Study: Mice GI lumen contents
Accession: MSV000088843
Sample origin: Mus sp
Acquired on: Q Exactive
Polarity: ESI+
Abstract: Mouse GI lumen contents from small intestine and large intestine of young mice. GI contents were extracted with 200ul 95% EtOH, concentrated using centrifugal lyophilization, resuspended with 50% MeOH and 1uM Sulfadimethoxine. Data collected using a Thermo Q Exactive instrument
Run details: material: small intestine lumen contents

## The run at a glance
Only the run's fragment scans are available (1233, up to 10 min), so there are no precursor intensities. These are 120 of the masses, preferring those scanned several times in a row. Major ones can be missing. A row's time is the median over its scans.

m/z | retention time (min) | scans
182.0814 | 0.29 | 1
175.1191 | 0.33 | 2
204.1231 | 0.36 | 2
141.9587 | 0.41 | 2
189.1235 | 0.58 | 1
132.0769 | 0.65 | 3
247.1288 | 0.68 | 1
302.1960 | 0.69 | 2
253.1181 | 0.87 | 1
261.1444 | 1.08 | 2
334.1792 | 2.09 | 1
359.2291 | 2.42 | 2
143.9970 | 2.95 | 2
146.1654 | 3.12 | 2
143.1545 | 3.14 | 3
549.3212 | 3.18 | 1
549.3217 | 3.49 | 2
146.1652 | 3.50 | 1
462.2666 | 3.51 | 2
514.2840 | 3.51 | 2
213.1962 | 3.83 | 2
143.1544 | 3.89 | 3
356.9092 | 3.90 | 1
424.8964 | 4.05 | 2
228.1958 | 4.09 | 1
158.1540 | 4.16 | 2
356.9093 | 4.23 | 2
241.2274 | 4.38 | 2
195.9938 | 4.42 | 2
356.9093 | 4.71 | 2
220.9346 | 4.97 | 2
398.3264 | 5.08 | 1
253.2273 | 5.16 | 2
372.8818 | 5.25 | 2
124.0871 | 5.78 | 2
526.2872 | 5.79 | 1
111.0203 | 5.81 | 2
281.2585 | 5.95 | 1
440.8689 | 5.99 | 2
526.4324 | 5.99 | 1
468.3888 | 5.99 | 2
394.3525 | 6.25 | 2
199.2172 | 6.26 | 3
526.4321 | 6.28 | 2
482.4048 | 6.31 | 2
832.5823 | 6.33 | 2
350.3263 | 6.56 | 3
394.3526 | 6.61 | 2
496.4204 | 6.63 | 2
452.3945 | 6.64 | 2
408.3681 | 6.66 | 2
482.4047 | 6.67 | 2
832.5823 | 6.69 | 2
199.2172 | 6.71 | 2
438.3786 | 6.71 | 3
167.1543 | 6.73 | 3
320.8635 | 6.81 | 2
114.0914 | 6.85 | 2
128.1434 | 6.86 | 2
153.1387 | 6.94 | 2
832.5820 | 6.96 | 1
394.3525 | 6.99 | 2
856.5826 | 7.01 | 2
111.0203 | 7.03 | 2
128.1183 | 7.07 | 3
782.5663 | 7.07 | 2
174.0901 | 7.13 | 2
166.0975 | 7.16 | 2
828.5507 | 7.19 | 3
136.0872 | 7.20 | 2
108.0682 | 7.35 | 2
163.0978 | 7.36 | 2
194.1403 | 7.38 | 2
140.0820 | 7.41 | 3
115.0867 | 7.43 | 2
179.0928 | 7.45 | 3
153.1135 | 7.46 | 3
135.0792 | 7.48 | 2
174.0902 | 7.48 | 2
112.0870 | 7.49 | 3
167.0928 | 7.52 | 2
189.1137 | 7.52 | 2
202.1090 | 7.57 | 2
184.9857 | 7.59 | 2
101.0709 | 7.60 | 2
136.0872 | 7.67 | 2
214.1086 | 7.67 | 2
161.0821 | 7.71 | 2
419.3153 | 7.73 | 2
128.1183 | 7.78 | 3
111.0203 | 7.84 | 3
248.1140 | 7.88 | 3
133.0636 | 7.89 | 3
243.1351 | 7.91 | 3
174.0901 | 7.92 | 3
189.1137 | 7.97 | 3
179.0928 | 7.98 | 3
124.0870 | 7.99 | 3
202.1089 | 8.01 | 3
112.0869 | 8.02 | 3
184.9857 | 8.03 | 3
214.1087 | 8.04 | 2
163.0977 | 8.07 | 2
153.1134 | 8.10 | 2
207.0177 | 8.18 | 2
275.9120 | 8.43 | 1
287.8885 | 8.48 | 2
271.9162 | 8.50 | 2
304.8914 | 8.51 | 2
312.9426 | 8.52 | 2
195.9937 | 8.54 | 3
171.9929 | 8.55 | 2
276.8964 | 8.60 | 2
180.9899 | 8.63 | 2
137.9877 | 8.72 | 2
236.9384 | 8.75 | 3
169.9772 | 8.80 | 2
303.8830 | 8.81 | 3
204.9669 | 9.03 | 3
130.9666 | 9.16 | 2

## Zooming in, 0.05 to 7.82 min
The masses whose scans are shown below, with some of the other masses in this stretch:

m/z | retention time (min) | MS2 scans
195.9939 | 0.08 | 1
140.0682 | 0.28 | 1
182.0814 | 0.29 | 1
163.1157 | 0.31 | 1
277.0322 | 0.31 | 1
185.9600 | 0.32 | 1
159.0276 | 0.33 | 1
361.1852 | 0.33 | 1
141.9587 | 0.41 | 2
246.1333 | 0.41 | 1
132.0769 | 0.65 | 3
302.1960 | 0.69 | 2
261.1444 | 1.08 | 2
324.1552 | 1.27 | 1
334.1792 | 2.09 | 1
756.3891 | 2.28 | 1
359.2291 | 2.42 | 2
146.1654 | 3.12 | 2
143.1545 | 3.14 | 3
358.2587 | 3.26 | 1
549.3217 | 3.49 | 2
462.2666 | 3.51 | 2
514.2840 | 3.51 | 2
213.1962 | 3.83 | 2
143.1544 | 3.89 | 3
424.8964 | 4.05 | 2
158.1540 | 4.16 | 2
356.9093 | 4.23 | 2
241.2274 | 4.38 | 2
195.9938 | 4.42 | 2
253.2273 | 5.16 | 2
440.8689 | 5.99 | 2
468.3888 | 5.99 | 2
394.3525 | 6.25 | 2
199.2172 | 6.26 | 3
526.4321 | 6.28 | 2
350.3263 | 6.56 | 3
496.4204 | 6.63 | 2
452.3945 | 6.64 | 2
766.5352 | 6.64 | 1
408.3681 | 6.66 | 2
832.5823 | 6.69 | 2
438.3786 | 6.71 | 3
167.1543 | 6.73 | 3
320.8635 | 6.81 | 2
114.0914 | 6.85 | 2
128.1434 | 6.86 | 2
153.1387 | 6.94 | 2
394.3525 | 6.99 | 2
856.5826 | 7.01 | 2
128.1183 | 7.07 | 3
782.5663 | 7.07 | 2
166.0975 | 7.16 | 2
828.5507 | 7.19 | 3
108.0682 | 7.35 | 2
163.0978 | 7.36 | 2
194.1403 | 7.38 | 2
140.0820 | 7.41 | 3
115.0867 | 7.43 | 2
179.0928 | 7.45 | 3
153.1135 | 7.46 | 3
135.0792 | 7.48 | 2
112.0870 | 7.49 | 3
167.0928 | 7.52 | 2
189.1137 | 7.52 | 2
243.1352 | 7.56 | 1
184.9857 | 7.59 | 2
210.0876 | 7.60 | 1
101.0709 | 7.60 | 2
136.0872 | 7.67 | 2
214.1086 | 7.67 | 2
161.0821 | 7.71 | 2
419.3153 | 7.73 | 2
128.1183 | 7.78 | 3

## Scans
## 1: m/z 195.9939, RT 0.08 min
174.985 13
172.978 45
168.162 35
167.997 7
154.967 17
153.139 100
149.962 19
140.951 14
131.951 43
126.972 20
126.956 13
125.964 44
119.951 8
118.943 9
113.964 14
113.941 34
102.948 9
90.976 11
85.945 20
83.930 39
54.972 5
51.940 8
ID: Likely inorganic or metal-containing ion.

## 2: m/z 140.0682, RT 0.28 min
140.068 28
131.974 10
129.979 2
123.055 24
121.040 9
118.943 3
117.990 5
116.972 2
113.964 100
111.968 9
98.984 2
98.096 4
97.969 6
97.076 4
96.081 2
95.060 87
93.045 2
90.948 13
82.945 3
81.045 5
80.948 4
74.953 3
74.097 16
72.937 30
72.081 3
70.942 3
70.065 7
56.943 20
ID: Composition C5H11NNaO2+; not identified further. This ion alone may not settle the call. Some main peaks are unassigned, so the spectrum may be mixed.

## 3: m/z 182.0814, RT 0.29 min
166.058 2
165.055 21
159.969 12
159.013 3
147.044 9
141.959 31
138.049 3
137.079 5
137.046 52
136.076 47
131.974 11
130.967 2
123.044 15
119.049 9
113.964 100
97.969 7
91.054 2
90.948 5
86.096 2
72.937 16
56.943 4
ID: Composition C9H12NO3+; not identified further. Some main peaks are unassigned, so the spectrum may be mixed.

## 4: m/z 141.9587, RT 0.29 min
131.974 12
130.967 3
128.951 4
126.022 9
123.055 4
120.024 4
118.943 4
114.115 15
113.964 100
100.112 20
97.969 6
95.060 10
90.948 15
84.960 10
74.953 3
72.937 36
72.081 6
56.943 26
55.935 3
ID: Likely inorganic or metal-containing ion.

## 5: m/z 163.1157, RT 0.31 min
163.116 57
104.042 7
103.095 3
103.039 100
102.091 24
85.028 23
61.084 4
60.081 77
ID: Composition C7H16NO3+; not identified further. What was isolated is the M+1 isotope of that ion.

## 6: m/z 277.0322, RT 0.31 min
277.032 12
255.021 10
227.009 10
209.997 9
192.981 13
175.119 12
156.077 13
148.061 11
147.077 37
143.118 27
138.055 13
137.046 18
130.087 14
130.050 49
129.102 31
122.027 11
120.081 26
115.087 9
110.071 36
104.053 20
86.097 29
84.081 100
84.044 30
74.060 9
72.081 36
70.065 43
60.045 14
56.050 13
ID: Small ions: 156.077 C6H10N3O2+, 148.061 C5H10NO4+, 137.046 C5H5N4O+, 130.050 C5H8NO3+, 110.071 C5H8N3+, 84.044 C4H6NO+, 74.060 C3H8NO+, 72.081 C4H10N+, 70.065 C4H8N+, 60.045 C2H6NO+, 56.050 C3H6N+. Possible markers: 110.071 (histidine immonium), 84.044 (glutamate or glutamine fragment), 70.065 (proline immonium).

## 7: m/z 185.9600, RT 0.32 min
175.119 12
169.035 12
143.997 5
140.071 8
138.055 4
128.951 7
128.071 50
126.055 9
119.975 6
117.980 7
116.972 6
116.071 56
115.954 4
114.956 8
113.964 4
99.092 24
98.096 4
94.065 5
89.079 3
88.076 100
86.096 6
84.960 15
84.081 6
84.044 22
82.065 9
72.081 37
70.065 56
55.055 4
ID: Unassigned.

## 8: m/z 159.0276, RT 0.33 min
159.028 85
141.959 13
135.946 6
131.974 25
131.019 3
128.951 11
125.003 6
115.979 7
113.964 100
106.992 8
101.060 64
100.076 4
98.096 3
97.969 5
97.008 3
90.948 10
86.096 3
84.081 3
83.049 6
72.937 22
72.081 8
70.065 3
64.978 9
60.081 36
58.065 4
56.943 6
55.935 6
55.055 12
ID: Likely inorganic or metal-containing ion.

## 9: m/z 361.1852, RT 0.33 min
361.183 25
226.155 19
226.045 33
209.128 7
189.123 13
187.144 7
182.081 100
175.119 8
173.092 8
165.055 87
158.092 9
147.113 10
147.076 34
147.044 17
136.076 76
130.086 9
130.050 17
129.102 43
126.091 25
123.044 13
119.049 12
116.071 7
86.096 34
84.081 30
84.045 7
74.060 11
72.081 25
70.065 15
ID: Small ions: 173.092 C7H13N2O3+, 158.092 C6H12N3O2+, 147.113 C6H15N2O2+, 147.076 C5H11N2O3+, 136.076 C8H10NO+, 130.086 C6H12NO2+, 130.050 C5H8NO3+, 129.102 C6H13N2O+, 126.091 C7H12NO+, 123.044 C7H7O2+, 116.071 C5H10NO2+, 86.096 C5H12N+, 84.081 C5H10N+, 84.045 C4H6NO+, 74.060 C3H8NO+, 72.081 C4H10N+, 70.065 C4H8N+. Possible markers: 136.076 (tyrosine immonium), 86.096 (leucine or isoleucine immonium), 84.081 (lysine or pipecolate immonium).

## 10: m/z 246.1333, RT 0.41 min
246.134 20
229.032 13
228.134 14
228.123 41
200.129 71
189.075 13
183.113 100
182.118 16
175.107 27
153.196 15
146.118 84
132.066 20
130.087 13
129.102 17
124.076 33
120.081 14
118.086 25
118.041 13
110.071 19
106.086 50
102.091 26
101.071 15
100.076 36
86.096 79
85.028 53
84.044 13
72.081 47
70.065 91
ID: Best ion formula, uncertain: C11H20NO5+. Likely class: Carboxylic acids and derivatives.
Peak formulas, by exact mass: 246.134: C11H20NO5+ precursor; 228.123: C11H18NO4+; 200.129: C10H18NO3+; 189.075: C8H13O5+; 182.118: C10H16NO2+; 146.118: C7H16NO2+; 132.066: C5H10NO3+; 130.087: C6H12NO2+; 124.076: C7H10NO+; 120.081: C8H10N+; 118.086: C5H12NO2+; 118.041: C8H6O+•; 106.086: C4H12NO2+; 102.091: C5H12NO+; 100.076: C5H10NO+; 86.096: C5H12N+; 85.028: C4H5O2+; 84.044: C4H6NO+; 72.081: C4H10N+; 70.065: C4H8N+

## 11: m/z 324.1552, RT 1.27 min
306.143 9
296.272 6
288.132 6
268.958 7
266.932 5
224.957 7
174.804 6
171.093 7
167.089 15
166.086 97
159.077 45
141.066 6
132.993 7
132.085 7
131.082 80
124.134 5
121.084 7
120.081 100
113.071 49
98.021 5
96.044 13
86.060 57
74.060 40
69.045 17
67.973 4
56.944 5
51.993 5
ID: Tentatively Gly-Thr-Phe, CC(O)C(NC(=O)CN)C(=O)NC(Cc1ccccc1)C(=O)O or a related isomer (C15H21N3O5, [M+H]+).
Peak formulas, by exact mass: 166.086: C9H12NO2+; 159.077: C6H11N2O3+; 141.066: C6H9N2O2+; 131.082: C5H11N2O2+; 120.081: C8H10N+; 113.071: C5H9N2O+; 96.044: C5H6NO+; 86.060: C4H8NO+; 74.060: C3H8NO+; 69.045: C3H5N2+

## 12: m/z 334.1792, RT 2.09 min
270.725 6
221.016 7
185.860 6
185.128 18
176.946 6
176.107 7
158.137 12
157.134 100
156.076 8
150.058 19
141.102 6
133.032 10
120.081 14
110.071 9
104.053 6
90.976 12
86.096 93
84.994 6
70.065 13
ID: Tentatively Ala-Leu-Met, CSCCC(NC(=O)C(CC(C)C)NC(=O)C(C)N)C(=O)O or a related isomer (C14H27N3O4S, [M+H]+).
Structure candidates for C14H27N3O4S [M+H]+, most likely first: Ala-Leu-Met, CSCCC(NC(=O)C(CC(C)C)NC(=O)C(C)N)C(=O)O (20%); Ala-Ile-Met, CCC(C)C(NC(=O)C(C)N)C(=O)NC(CCSC)C(=O)O (12%); something else (68%)
Peak formulas, by exact mass: 185.128: C9H17N2O2+; 176.107: C11H14NO+; 157.134: C8H17N2O+; 156.076: C6H10N3O2+; 150.058: C5H12NO2S+; 141.102: C7H13N2O+; 133.032: C5H9O2S+; 120.081: C8H10N+; 110.071: C5H8N3+; 104.053: C4H10NS+; 86.096: C5H12N+; 70.065: C4H8N+

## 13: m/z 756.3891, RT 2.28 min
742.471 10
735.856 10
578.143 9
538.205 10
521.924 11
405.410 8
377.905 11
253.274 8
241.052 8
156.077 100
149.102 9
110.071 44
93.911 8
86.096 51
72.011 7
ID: Small ions: 156.077 C6H10N3O2+, 110.071 C5H8N3+, 86.096 C5H12N+. Possible markers: 110.071 (histidine immonium), 86.096 (leucine or isoleucine immonium).

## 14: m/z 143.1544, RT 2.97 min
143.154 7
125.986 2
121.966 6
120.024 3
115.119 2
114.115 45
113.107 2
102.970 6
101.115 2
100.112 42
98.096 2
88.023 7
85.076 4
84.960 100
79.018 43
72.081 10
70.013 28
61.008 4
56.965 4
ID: Likely formula C8H18N2 ([M+H]+, ion C8H19N2+). Some main peaks are unassigned, so the spectrum may be mixed.

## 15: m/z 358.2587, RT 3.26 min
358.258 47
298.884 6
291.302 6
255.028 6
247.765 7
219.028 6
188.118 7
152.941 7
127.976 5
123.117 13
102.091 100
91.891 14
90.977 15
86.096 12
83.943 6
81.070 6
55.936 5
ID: Tentative formulas, best first: C19H36NO5+ 0.20. Small ions: 123.117 C9H15+, 102.091 C5H12NO+, 86.096 C5H12N+, 81.070 C6H9+.

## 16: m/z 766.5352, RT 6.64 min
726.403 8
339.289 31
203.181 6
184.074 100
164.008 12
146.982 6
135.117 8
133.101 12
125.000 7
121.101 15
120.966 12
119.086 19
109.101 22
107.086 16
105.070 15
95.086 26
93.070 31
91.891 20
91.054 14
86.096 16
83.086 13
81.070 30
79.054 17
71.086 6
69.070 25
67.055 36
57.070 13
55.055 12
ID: Likely formula C43H76NO8P ([M+H]+, ion C43H77NO8P+). Likely class: Glycerophospholipids.
Peak formulas, by exact mass: 339.289: C21H39O3+; 184.074: C5H15NO4P+; 135.117: C10H15+; 133.101: C10H13+; 125.000: C2H6O4P+; 121.101: C9H13+; 119.086: C9H11+; 109.101: C8H13+; 107.086: C8H11+; 105.070: C8H9+; 95.086: C7H11+; 93.070: C7H9+; 91.054: C7H7+; 86.096: C5H12N+; 83.086: C6H11+; 81.070: C6H9+; 79.054: C6H7+; 71.086: C5H11+; 69.070: C5H9+; 67.055: C5H7+; 57.070: C4H9+; 55.055: C4H7+

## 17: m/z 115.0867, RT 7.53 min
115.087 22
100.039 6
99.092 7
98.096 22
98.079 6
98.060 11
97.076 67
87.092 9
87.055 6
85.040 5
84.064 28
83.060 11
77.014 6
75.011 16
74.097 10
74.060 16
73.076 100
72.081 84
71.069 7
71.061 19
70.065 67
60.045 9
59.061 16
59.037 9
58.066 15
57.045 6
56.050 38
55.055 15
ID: Likely formula C5H10N2O ([M+H]+, ion C5H11N2O+).
Peak formulas, by exact mass: 115.087: C5H11N2O+ precursor; 98.060: C5H8NO+; 97.076: C5H9N2+; 87.092: C4H11N2+; 87.055: C3H7N2O+; 85.040: C3H5N2O+; 83.060: C4H7N2+; 74.060: C3H8NO+; 73.076: C3H9N2+; 72.081: C4H10N+; 71.061: C3H7N2+; 70.065: C4H8N+; 60.045: C2H6NO+; 59.061: C2H7N2+; 58.066: C3H8N+; 57.045: C2H5N2+; 56.050: C3H6N+; 55.055: C4H7+

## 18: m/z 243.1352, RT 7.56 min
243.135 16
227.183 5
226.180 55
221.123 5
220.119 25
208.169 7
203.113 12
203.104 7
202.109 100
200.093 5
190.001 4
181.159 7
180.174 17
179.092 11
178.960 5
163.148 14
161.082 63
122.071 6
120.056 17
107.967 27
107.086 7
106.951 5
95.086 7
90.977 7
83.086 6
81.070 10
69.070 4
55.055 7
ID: Composition C12H15N6+; not identified further. This ion alone may not settle the call.
Peak formulas, by exact mass: 243.135: C12H15N6+ precursor; 203.104: C9H11N6+; 202.109: C10H12N5+; 200.093: C10H10N5+; 161.082: C8H9N4+; 122.071: C6H8N3+; 120.056: C6H6N3+; 107.086: C8H11+; 95.086: C7H11+; 83.086: C6H11+; 81.070: C6H9+; 69.070: C5H9+; 55.055: C4H7+

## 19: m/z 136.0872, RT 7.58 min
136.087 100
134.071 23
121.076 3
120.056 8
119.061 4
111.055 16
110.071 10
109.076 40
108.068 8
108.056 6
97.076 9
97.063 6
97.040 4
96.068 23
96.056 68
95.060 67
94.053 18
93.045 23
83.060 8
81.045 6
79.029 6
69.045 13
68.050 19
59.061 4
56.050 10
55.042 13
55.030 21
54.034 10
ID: Composition C7H10N3+; not identified further.
Peak formulas, by exact mass: 136.087: C7H10N3+ precursor; 120.056: C6H6N3+; 119.061: C7H7N2+; 110.071: C5H8N3+; 109.076: C6H9N2+; 108.068: C6H8N2+•; 108.056: C5H6N3+; 97.076: C5H9N2+; 96.056: C4H6N3+; 95.060: C5H7N2+; 94.053: C5H6N2+•; 93.045: C5H5N2+; 83.060: C4H7N2+; 81.045: C4H5N2+; 79.029: C4H3N2+; 69.045: C3H5N2+; 68.050: C4H6N+; 59.061: C2H7N2+; 56.050: C3H6N+; 55.030: C2H3N2+; 54.034: C3H4N+

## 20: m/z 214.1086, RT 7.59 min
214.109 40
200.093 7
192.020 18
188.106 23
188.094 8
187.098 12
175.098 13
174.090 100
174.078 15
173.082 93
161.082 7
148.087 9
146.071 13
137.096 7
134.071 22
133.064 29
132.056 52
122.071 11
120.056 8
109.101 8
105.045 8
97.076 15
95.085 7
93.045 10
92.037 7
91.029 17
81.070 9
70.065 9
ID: Composition C11H12N5+; not identified further.
Peak formulas, by exact mass: 214.109: C11H12N5+ precursor; 200.093: C10H10N5+; 188.106: C10H12N4+•; 188.094: C9H10N5+; 187.098: C10H11N4+; 175.098: C9H11N4+; 174.090: C9H10N4+•; 174.078: C8H8N5+; 173.082: C9H9N4+; 161.082: C8H9N4+; 148.087: C8H10N3+; 146.071: C8H8N3+; 134.071: C7H8N3+; 133.064: C7H7N3+•; 132.056: C7H6N3+; 122.071: C6H8N3+; 120.056: C6H6N3+; 105.045: C6H5N2+; 97.076: C5H9N2+; 93.045: C5H5N2+; 91.029: C5H3N2+; 81.070: C6H9+; 70.065: C4H8N+

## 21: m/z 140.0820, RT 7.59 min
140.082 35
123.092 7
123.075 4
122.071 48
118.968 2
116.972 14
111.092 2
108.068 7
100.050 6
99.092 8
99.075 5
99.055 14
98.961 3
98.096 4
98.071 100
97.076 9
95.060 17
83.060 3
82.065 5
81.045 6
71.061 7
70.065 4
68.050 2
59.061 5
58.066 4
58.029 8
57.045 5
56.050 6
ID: Likely formula C6H9N3O ([M+H]+, ion C6H10N3O+). Likely class: Organonitrogen compounds.
Peak formulas, by exact mass: 140.082: C6H10N3O+ precursor; 122.071: C6H8N3+; 100.050: C3H6N3O+; 99.055: C4H7N2O+; 98.071: C4H8N3+; 97.076: C5H9N2+; 95.060: C5H7N2+; 82.065: C5H8N+; 81.045: C4H5N2+; 71.061: C3H7N2+; 70.065: C4H8N+; 59.061: C2H7N2+; 58.066: C3H8N+; 58.029: C2H4NO+; 57.045: C2H5N2+; 56.050: C3H6N+

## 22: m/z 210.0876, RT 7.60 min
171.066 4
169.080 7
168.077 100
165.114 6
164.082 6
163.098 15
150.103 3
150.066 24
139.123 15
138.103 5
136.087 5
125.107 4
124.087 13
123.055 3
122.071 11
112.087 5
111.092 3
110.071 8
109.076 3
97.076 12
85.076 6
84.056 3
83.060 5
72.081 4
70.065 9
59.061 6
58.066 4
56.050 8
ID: Composition C9H12N3O3+; not identified further.
Peak formulas, by exact mass: 168.077: C7H10N3O2+; 164.082: C8H10N3O+; 150.066: C7H8N3O+; 138.103: C7H12N3+; 136.087: C7H10N3+; 124.087: C6H10N3+; 122.071: C6H8N3+; 112.087: C5H10N3+; 110.071: C5H8N3+; 97.076: C5H9N2+; 85.076: C4H9N2+; 83.060: C4H7N2+; 70.065: C4H8N+; 59.061: C2H7N2+; 58.066: C3H8N+; 56.050: C3H6N+

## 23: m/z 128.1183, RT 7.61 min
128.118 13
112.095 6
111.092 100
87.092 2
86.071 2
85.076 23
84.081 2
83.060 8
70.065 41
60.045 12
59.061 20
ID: Composition C6H14N3+; not identified further.
Structure candidates for C6H13N3 [M+H]+, most likely first: 2-(2-methyl-4,5-dihydroimidazol-1-yl)ethanamine, CC1=NCCN1CCN (10%); something else (90%)
Peak formulas, by exact mass: 128.118: C6H14N3+ precursor; 111.092: C6H11N2+; 85.076: C4H9N2+; 83.060: C4H7N2+; 70.065: C4H8N+; 59.061: C2H7N2+

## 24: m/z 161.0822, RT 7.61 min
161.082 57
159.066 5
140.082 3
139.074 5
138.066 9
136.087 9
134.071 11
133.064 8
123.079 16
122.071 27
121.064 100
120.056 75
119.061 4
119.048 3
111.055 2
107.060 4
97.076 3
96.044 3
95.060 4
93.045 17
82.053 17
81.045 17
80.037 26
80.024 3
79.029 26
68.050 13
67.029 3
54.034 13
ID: Composition C8H9N4+; not identified further.
Peak formulas, by exact mass: 161.082: C8H9N4+ precursor; 134.071: C7H8N3+; 122.071: C6H8N3+; 121.064: C6H7N3+•; 120.056: C6H6N3+; 95.060: C5H7N2+; 93.045: C5H5N2+; 81.045: C4H5N2+; 80.037: C4H4N2+•; 79.029: C4H3N2+; 68.050: C4H6N+; 54.034: C3H4N+

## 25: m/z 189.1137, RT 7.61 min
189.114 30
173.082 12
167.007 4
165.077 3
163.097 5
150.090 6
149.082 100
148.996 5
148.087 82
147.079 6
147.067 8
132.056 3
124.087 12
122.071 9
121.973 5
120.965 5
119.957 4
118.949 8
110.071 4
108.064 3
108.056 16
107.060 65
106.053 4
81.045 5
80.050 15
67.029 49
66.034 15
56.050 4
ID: Best ion formula, uncertain: C10H13N4+.
Peak formulas, by exact mass: 189.114: C10H13N4+ precursor; 173.082: C9H9N4+; 163.097: C8H11N4+; 149.082: C7H9N4+; 148.087: C8H10N3+; 147.067: C7H7N4+; 124.087: C6H10N3+; 122.071: C6H8N3+; 110.071: C5H8N3+; 108.056: C5H6N3+; 107.060: C6H7N2+; 81.045: C4H5N2+; 80.050: C5H6N+; 67.029: C3H3N2+; 66.034: C4H4N+; 56.050: C3H6N+

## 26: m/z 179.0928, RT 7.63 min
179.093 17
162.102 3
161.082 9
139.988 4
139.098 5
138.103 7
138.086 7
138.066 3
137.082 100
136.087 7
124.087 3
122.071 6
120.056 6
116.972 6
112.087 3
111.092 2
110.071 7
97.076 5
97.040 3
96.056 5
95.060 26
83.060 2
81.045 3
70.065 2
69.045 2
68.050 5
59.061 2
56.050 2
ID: Composition C8H11N4O+; not identified further.
Peak formulas, by exact mass: 179.093: C8H11N4O+ precursor; 161.082: C8H9N4+; 137.082: C6H9N4+; 136.087: C7H10N3+; 122.071: C6H8N3+; 120.056: C6H6N3+; 110.071: C5H8N3+; 97.076: C5H9N2+; 96.056: C4H6N3+; 95.060: C5H7N2+; 68.050: C4H6N+

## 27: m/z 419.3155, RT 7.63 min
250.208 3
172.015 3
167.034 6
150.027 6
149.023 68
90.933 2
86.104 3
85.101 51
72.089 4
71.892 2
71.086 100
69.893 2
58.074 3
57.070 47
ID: Formula C26H42O4 ([M+H]+), rings plus double bonds: 6. No structure assigned.
Peak formulas, by exact mass: 167.034: C8H7O4+; 149.023: C8H5O3+; 85.101: C6H13+; 71.086: C5H11+; 57.070: C4H9+

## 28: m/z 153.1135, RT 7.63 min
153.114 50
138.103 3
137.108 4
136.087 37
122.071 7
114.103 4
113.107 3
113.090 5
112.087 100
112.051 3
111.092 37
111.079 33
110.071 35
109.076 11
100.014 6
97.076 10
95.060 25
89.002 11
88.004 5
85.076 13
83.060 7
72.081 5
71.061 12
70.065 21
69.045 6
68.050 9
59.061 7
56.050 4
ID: Composition C7H13N4+; not identified further.
Peak formulas, by exact mass: 153.114: C7H13N4+ precursor; 136.087: C7H10N3+; 122.071: C6H8N3+; 112.087: C5H10N3+; 111.092: C6H11N2+; 110.071: C5H8N3+; 109.076: C6H9N2+; 97.076: C5H9N2+; 95.060: C5H7N2+; 85.076: C4H9N2+; 83.060: C4H7N2+; 72.081: C4H10N+; 71.061: C3H7N2+; 70.065: C4H8N+; 69.045: C3H5N2+; 68.050: C4H6N+; 59.061: C2H7N2+; 56.050: C3H6N+

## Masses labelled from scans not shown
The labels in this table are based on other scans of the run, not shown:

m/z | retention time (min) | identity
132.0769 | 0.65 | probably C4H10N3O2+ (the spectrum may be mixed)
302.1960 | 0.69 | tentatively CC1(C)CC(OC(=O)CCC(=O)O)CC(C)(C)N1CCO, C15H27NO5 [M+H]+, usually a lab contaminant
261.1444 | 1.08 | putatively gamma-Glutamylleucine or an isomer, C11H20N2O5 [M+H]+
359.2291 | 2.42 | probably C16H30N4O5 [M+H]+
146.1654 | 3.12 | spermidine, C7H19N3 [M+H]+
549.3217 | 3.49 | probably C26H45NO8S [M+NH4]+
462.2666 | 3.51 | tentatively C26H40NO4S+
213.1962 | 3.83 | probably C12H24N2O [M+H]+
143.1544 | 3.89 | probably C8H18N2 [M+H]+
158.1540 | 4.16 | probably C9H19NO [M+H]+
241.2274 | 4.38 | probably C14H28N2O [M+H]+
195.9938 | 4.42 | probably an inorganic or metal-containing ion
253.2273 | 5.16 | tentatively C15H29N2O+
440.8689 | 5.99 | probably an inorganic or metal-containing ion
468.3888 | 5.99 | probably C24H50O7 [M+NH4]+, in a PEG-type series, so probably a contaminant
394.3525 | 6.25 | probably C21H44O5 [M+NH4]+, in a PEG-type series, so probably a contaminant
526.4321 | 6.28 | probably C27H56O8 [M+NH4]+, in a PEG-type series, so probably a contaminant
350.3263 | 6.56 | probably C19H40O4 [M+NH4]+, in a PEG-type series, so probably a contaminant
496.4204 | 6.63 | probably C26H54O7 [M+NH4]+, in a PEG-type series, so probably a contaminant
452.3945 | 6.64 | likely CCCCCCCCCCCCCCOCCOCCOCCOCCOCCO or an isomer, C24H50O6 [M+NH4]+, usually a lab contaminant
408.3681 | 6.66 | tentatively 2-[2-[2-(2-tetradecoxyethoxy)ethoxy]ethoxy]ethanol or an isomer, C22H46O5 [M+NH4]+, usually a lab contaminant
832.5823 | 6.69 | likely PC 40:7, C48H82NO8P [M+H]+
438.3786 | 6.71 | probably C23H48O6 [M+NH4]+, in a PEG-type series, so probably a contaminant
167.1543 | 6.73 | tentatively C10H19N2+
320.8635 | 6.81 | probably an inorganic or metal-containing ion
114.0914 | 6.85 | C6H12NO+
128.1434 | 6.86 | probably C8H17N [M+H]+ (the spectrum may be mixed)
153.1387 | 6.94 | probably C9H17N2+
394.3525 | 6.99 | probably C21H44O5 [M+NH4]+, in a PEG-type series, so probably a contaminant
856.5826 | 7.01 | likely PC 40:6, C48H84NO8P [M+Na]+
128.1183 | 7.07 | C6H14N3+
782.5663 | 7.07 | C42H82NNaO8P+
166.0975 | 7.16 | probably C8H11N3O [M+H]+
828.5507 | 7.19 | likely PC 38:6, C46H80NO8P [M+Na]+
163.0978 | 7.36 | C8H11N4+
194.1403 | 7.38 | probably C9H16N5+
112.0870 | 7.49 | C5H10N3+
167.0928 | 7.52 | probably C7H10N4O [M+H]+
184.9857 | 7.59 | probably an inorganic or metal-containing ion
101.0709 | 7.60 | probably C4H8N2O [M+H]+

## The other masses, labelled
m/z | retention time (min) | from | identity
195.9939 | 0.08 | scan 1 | probably an inorganic or metal-containing ion
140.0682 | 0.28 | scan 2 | probably C5H11NNaO2+ (the spectrum may be mixed)
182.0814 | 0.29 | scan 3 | probably C9H12NO3+ (the spectrum may be mixed)
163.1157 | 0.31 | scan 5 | perhaps an isotope peak of C7H16NO3+
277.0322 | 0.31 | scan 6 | not assigned
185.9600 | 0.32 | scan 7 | not assigned
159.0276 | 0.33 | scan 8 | probably an inorganic or metal-containing ion
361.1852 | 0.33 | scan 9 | not assigned
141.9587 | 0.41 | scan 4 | probably an inorganic or metal-containing ion
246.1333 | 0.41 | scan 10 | tentatively C11H20NO5+
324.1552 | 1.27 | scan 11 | tentatively Gly-Thr-Phe or an isomer, C15H21N3O5 [M+H]+
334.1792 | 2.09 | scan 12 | tentatively Ala-Leu-Met or an isomer, C14H27N3O4S [M+H]+
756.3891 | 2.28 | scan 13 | not assigned
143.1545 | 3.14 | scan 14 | probably C8H18N2 [M+H]+ (the spectrum may be mixed)
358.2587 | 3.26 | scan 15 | not assigned
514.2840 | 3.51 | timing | probably [M+H-H2O]+ of the molecule that gives 549.3217 (C26H45NO8S)
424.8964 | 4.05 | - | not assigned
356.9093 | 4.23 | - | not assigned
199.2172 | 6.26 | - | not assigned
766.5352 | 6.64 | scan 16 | probably C43H76NO8P [M+H]+
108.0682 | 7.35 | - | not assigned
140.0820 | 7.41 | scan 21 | probably C6H9N3O [M+H]+
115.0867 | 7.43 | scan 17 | probably C5H10N2O [M+H]+
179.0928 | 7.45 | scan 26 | C8H11N4O+
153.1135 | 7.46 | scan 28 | C7H13N4+
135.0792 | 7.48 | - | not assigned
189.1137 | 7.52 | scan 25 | tentatively C10H13N4+
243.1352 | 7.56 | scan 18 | probably C12H15N6+
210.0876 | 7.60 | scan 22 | C9H12N3O3+
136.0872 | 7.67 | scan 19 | C7H10N3+
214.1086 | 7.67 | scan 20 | C11H12N5+
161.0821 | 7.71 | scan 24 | C8H9N4+
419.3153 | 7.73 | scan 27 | probably C26H42O4 [M+H]+
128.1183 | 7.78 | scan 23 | C6H14N3+

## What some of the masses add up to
- At 3.49 min, 2 masses probably come from one molecule, C26H45NO8S: 549.3217 [M+NH4]+ and 514.2840 [M+H-H2O]+.